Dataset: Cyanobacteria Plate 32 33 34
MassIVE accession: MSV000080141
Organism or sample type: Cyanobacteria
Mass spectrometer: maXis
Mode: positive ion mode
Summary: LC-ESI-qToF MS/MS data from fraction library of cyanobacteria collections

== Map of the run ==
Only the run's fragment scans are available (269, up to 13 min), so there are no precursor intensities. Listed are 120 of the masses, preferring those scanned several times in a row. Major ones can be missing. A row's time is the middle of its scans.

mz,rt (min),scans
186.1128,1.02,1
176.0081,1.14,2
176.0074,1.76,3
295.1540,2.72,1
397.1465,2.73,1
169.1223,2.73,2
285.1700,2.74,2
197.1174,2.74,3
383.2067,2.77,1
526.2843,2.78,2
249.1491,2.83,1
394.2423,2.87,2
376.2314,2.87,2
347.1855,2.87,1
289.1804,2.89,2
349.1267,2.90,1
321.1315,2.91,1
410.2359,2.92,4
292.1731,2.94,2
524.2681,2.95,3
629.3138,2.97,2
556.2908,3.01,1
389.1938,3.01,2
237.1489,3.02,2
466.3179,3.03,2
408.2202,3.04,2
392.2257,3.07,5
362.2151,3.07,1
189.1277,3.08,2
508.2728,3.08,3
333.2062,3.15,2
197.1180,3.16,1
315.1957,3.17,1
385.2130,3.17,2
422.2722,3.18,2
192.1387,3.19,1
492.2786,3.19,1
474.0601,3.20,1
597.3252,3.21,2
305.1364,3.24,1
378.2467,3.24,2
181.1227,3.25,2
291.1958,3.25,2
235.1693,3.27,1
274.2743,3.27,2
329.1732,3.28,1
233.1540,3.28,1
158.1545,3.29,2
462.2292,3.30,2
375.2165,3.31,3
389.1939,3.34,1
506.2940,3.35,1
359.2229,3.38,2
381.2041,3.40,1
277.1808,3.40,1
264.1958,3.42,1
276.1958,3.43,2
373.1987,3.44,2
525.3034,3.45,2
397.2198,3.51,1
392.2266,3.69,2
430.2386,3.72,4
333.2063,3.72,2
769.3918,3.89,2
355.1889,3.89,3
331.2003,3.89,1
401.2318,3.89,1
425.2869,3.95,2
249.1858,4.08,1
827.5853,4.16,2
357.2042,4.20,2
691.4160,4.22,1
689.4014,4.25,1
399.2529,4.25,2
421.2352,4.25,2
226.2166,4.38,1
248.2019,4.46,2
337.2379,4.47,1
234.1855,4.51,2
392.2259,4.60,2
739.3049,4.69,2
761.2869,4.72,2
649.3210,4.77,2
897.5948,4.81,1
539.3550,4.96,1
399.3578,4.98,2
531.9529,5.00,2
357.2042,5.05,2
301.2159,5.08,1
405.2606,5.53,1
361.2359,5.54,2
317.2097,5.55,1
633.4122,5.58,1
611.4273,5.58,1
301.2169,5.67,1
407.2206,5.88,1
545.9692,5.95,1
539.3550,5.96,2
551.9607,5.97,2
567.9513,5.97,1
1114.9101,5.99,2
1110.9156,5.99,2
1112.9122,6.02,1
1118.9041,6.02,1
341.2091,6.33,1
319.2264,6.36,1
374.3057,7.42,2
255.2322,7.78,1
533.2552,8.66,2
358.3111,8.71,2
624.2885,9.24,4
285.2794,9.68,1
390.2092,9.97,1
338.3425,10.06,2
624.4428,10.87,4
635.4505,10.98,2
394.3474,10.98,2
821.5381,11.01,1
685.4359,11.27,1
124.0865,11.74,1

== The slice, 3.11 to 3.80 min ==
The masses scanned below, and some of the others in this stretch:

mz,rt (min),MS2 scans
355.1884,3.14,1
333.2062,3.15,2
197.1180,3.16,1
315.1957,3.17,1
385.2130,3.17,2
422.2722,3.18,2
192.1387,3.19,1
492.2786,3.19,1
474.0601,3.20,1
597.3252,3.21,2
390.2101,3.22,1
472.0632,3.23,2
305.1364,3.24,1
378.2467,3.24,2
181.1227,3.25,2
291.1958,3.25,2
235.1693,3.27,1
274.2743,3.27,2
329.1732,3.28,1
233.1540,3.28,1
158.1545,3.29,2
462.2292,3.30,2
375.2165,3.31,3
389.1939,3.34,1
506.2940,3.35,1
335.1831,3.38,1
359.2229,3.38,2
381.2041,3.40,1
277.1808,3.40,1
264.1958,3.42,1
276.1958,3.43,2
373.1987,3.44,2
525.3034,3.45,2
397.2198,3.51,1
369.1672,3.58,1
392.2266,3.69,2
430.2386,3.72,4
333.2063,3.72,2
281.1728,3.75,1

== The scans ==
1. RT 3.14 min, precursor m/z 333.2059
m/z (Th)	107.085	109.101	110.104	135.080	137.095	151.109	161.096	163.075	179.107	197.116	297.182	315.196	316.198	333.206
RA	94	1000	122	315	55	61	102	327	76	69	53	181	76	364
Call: The ion is C20H29O4+.
Fragment ions: m/z 107.085 C8H11+ | m/z 109.101 C8H13+ | m/z 135.080 C9H11O+ | m/z 137.095 C9H13O+ | m/z 161.096 C11H13O+ | m/z 163.075 C10H11O2+ | m/z 179.107 C11H15O2+ | m/z 197.116 C11H17O3+ | m/z 315.196 C20H27O3+ loss of H2O | m/z 333.206 precursor

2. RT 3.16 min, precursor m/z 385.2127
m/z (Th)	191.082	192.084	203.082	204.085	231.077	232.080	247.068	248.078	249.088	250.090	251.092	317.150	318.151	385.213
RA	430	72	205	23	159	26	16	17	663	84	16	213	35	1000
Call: Best ion formula, uncertain: C22H29N2O4+.
Fragment ions: m/z 191.082 C10H11N2O2+ | m/z 203.082 C11H11N2O2+ | m/z 231.077 C12H11N2O3+ | m/z 249.088 C12H13N2O4+ | m/z 317.150 C17H21N2O4+ loss of C5H8 | m/z 385.213 precursor

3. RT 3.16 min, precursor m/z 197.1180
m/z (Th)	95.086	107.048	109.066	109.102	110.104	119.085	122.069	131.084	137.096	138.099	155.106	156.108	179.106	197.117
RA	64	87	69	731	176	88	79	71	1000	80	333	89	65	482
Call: The ion is C11H17O3+.
Chance of each structure for C11H16O3 [M+H]+: COC(=O)C12CCC(CC1=O)C2(C)C, p=0.09 | CC(=O)OC12CCC(CC1=O)C2(C)C, p=0.09 | something else, p=0.82
Fragment ions: m/z 95.086 C7H11+ | m/z 109.102 C8H13+ loss of C3H4O3 | m/z 119.085 C9H11+ loss of C2H6O3 | m/z 137.096 C9H13O+ loss of C2H4O2 | m/z 155.106 C9H15O2+ loss of C2H2O | m/z 179.106 C11H15O2+ loss of H2O | m/z 197.117 precursor

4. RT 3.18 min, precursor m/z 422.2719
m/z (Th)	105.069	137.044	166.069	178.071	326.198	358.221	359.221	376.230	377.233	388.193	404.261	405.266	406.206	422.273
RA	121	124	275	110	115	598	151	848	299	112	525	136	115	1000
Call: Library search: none. No confident formula. Precursor loses H2O to 404.261, C2H6O to 376.230. Low-mass fragments fit 105.069 C8H9+.

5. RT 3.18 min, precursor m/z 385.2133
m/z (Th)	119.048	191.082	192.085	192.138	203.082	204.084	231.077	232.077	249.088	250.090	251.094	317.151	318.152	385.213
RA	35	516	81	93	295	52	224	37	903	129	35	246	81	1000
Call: Best ion formula, uncertain: C22H29N2O4+.
Fragment ions: m/z 191.082 C10H11N2O2+ | m/z 192.138 C12H18NO+ | m/z 203.082 C11H11N2O2+ | m/z 231.077 C12H11N2O3+ | m/z 249.088 C12H13N2O4+ | m/z 317.151 C17H21N2O4+ loss of C5H8 | m/z 385.213 precursor

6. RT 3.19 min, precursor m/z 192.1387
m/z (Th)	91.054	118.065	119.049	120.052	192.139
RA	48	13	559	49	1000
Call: The ion is C12H18NO+. Class: Benzene and substituted derivatives.
Fragment ions: m/z 91.054 C7H7+ | m/z 119.049 C8H7O+ loss of C4H11N | m/z 192.139 precursor

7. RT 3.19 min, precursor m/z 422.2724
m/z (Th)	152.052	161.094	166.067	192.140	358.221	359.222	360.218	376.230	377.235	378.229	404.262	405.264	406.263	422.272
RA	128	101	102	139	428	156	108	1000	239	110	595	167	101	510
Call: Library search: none. No confident formula. Precursor loses H2O to 404.262, C2H6O to 376.230.

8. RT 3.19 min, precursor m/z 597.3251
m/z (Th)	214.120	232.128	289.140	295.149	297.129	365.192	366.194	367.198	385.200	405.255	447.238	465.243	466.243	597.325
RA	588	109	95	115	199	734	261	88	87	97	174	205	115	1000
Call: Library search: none. No confident formula.

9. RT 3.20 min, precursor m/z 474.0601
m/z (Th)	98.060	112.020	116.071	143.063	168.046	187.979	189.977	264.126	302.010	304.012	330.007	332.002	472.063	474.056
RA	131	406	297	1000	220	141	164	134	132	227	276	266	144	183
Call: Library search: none. No confident formula. Low-mass fragments fit 116.071 C5H10NO2+.

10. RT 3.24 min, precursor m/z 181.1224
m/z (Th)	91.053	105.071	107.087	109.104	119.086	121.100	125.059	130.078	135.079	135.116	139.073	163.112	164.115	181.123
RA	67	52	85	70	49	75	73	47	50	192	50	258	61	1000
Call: Likely Dihydroactinidiolide, CC1(C)CCCC2(C)OC(=O)C=C12 (C11H16O2, [M+H]+). Class: Benzofurans.
Chance of each structure for C11H16O2 [M+H]+: Dihydroactinidiolide, CC1(C)CCCC2(C)OC(=O)C=C12, p=0.80 | something else, p=0.20
Fragment ions: m/z 91.053 C7H7+ loss of C4H10O2 | m/z 105.071 C8H9+ loss of C3H8O2 | m/z 119.086 C9H11+ loss of C2H6O2 | m/z 121.100 C9H13+ loss of C2H4O2 | m/z 130.078 C10H10+• | m/z 135.116 C10H15+ loss of CH2O2 | m/z 163.112 C11H15O+ loss of H2O | m/z 181.123 precursor

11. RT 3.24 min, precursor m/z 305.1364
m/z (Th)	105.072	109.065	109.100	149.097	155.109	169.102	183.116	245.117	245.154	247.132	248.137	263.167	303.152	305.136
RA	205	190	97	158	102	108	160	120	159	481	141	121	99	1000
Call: The ion is C15H22NaO5+.
Fragment ions: m/z 109.065 C7H9O+ | m/z 109.100 C8H13+ | m/z 169.102 C13H13+ | m/z 245.117 C15H17O3+ | m/z 305.136 precursor

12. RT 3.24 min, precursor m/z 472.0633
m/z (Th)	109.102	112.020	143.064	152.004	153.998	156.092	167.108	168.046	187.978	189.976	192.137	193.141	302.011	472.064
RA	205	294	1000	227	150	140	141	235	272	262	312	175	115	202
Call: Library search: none. No confident formula. Low-mass fragments fit 109.102 C8H13+.

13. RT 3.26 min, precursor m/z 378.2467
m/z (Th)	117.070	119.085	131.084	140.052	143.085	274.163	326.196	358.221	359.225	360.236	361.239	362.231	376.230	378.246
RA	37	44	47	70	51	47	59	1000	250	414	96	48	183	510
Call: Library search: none. Ranked ion formulas (unconfirmed): C22H36NO2S+, score 0.87. Top candidate: [M+H]+ of C22H35NO2S. Under C22H36NO2S+: fragments: 360.236 C22H34NOS+, 326.196 C21H28NS+, 274.163 C17H24NS+, 143.085 C11H11+, 140.052 C7H10NS+, 119.085 C9H11+. Precursor loses H2O to 360.236.

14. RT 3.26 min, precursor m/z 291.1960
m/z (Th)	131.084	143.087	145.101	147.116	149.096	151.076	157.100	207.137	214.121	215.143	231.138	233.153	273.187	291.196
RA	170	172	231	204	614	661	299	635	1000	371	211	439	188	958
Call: C18H27O3+; most likely C18H26O3 as [M+H]+. No structure assigned.
Fragment ions: m/z 143.087 C11H11+ | m/z 145.101 C11H13+ | m/z 147.116 C11H15+ | m/z 149.096 C10H13O+ | m/z 151.076 C9H11O2+ | m/z 207.137 C13H19O2+ loss of C5H8O | m/z 215.143 C15H19O+ loss of C3H8O2 | m/z 231.138 C15H19O2+ loss of C3H8O | m/z 233.153 C15H21O2+ loss of C3H6O | m/z 291.196 precursor

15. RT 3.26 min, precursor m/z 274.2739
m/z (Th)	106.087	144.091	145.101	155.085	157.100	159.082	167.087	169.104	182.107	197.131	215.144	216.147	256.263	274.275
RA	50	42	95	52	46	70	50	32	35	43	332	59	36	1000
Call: Best ion formula, uncertain: C16H36NO2+.

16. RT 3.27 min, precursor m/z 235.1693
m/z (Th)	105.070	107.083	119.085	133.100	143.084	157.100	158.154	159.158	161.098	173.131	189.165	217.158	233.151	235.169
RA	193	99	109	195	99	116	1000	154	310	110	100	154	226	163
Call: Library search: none. No confident formula. Precursor loses H2O to 217.158. Low-mass fragments fit 158.154 C9H20NO+, 119.085 C9H11+, 105.070 C8H9+.

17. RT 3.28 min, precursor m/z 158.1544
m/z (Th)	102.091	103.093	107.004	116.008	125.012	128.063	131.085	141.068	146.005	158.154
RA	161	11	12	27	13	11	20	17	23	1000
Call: C9H20NO+; most likely C9H19NO as [M+H]+. No structure assigned. This scan alone may not settle the call.
Fragment ions: m/z 102.091 C5H12NO+ loss of C4H8 | m/z 158.154 precursor

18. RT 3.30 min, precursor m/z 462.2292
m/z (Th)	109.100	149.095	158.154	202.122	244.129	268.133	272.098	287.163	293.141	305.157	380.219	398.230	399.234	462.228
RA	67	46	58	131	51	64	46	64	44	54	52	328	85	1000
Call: Best ion formula, uncertain: C23H37NNaO5S+.
Chance of each structure for C23H37NO5S [M+Na]+: LTE4, CCCCCC=CCC=CC=CC=CC(SCC(N)C(=O)O)C(O)CCCC(=O)O, p=0.26 | something else, p=0.74
Fragment ions: m/z 109.100 C8H13+ | m/z 149.095 C10H13O+ | m/z 158.154 C9H20NO+ | m/z 202.122 C13H16NO+ | m/z 244.129 C13H19NNaO2+ | m/z 268.133 C12H23NNaO2S+ | m/z 293.141 C13H25O5S+ | m/z 305.157 C18H25O2S+ | m/z 398.230 C22H33NNaO4+ loss of CH4OS | m/z 462.228 precursor

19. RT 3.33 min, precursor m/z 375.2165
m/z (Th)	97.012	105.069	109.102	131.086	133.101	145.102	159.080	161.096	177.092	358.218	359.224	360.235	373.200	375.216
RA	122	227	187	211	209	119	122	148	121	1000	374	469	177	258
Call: Best ion formula, uncertain: C22H31O5+.

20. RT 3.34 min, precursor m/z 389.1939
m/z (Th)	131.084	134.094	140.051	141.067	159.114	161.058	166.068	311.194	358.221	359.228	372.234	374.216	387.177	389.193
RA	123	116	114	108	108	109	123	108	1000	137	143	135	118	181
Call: Best ion formula, uncertain: C20H30NaO6+. Much of the strong signal is not assigned to this ion.

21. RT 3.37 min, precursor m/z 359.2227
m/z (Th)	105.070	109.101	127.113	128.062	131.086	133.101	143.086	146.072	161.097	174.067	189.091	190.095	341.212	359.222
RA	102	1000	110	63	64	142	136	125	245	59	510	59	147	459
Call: The ion is C22H31O4+.
Fragment ions: m/z 105.070 C8H9+ | m/z 109.101 C8H13+ | m/z 131.086 C10H11+ | m/z 133.101 C10H13+ | m/z 143.086 C11H11+ | m/z 146.072 C10H10O+• | m/z 161.097 C11H13O+ | m/z 189.091 C12H13O2+ | m/z 341.212 C22H29O3+ loss of H2O | m/z 359.222 precursor

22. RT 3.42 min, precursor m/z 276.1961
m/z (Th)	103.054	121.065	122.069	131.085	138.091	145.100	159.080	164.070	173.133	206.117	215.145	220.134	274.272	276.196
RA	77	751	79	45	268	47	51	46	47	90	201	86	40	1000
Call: C17H26NO2+; most likely C17H25NO2 as [M+H]+. No structure assigned.
Fragment ions: m/z 103.054 C8H7+ | m/z 121.065 C8H9O+ | m/z 131.085 C10H11+ | m/z 138.091 C8H12NO+ | m/z 159.080 C11H11O+ | m/z 164.070 C9H10NO2+ | m/z 173.133 C13H17+ | m/z 206.117 C12H16NO2+ loss of C5H10 | m/z 220.134 C13H18NO2+ loss of C4H8 | m/z 276.196 precursor

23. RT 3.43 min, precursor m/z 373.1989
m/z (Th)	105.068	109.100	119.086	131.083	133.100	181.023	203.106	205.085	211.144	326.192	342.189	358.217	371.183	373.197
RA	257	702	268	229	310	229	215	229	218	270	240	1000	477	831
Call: Best ion formula, uncertain: C20H30NaO5+.

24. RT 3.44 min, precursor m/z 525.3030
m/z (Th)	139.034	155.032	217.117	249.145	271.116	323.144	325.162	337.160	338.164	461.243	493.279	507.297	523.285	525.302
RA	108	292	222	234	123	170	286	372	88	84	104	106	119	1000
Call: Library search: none. No confident formula.

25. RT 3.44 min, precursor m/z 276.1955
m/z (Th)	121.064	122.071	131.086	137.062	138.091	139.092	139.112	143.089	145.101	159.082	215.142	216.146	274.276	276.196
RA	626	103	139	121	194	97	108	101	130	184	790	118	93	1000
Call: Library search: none. Ranked ion formulas (unconfirmed): C17H26NO2+, score 0.57. Top candidate: [M+H]+ of C17H25NO2. Under C17H26NO2+: assigned ions: 215.142 C15H19O+, 145.101 C11H13+, 139.112 C9H15O+, 138.091 C8H12NO+, 131.086 C10H11+, 121.064 C8H9O+.

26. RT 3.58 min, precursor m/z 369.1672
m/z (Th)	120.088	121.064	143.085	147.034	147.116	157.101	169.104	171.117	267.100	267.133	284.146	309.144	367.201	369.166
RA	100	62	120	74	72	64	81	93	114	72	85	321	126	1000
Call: Best ion formula, uncertain: C20H26NaO5+.

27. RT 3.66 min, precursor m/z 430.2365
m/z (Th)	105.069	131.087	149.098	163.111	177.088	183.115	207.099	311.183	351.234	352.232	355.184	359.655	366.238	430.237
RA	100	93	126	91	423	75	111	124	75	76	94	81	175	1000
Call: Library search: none. No confident formula. Low-mass fragments fit 131.087 C10H11+.

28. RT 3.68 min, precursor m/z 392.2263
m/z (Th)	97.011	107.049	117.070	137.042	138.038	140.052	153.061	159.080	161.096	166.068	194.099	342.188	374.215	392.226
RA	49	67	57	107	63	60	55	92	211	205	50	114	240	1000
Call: Best ion formula, uncertain: C22H34NO3S+.
Fragment ions: m/z 97.011 C5H5S+ | m/z 107.049 C7H7O+ | m/z 117.070 C9H9+ | m/z 137.042 C8H9S+ | m/z 138.038 C7H8NS+ | m/z 140.052 C7H10NS+ | m/z 153.061 C8H11NS+• | m/z 159.080 C11H11O+ | m/z 161.096 C11H13O+ | m/z 166.068 C9H12NS+ | m/z 194.099 C11H16NS+ | m/z 342.188 C21H28NOS+ | m/z 374.215 C22H32NO2S+ loss of H2O | m/z 392.226 precursor

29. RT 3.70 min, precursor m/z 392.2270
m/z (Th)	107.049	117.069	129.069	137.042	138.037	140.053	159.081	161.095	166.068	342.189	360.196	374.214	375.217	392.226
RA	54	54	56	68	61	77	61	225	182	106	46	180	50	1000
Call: Best ion formula, uncertain: C22H34NO3S+.
Fragment ions: m/z 107.049 C7H7O+ | m/z 117.069 C9H9+ | m/z 129.069 C10H9+ | m/z 137.042 C8H9S+ | m/z 138.037 C7H8NS+ | m/z 140.053 C7H10NS+ | m/z 159.081 C11H11O+ | m/z 161.095 C11H13O+ | m/z 166.068 C9H12NS+ | m/z 342.189 C21H28NOS+ | m/z 374.214 C22H32NO2S+ loss of H2O | m/z 392.226 precursor

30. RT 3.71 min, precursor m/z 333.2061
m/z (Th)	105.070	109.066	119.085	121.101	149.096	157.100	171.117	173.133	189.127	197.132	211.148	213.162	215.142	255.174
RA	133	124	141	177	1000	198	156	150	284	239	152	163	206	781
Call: The ion is C20H29O4+.
Fragment ions: m/z 105.070 C8H9+ | m/z 109.066 C7H9O+ | m/z 119.085 C9H11+ | m/z 121.101 C9H13+ | m/z 149.096 C10H13O+ | m/z 157.100 C12H13+ | m/z 171.117 C13H15+ | m/z 173.133 C13H17+ | m/z 189.127 C13H17O+ | m/z 197.132 C15H17+ | m/z 211.148 C16H19+ | m/z 213.162 C16H21+ | m/z 215.142 C15H19O+ | m/z 255.174 C18H23O+ loss of C2H6O3

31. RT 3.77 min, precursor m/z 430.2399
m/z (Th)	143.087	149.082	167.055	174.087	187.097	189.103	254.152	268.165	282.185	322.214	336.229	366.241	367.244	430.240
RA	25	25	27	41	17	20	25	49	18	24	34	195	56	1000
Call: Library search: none. No confident formula. Low-mass fragments fit 174.087 C6H12N3O3+.

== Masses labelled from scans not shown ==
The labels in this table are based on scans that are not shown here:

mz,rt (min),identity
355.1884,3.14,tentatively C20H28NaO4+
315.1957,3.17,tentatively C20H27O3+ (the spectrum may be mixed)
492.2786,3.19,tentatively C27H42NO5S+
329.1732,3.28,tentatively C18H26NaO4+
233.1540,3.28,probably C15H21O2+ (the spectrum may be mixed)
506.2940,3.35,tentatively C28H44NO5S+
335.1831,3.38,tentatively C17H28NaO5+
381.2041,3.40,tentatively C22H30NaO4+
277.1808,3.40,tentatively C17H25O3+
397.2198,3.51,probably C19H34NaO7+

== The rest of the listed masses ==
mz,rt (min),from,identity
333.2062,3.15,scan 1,C20H29O4+
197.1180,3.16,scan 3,C11H17O3+
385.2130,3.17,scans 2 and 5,tentatively C22H29N2O4+
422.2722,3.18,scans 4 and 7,unlabelled
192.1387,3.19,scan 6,C12H18NO+
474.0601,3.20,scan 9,unlabelled
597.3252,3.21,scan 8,unlabelled
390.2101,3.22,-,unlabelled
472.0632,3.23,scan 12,unlabelled
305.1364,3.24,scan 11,C15H22NaO5+
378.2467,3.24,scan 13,unlabelled
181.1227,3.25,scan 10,"likely Dihydroactinidiolide, C11H16O2 [M+H]+"
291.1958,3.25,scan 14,probably C18H26O3 [M+H]+
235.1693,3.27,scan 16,unlabelled
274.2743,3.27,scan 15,tentatively C16H36NO2+
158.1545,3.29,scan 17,probably C9H19NO [M+H]+
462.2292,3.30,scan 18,tentatively C23H37NNaO5S+
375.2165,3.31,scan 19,tentatively C22H31O5+
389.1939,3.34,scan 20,tentatively C20H30NaO6+ (the spectrum may be mixed)
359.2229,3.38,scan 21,C22H31O4+
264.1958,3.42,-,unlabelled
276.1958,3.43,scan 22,probably C17H25NO2 [M+H]+
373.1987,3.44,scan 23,tentatively C20H30NaO5+
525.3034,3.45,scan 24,unlabelled
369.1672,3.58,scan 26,tentatively C20H26NaO5+
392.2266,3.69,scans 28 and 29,tentatively C22H34NO3S+
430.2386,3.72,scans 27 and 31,unlabelled
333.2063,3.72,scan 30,C20H29O4+
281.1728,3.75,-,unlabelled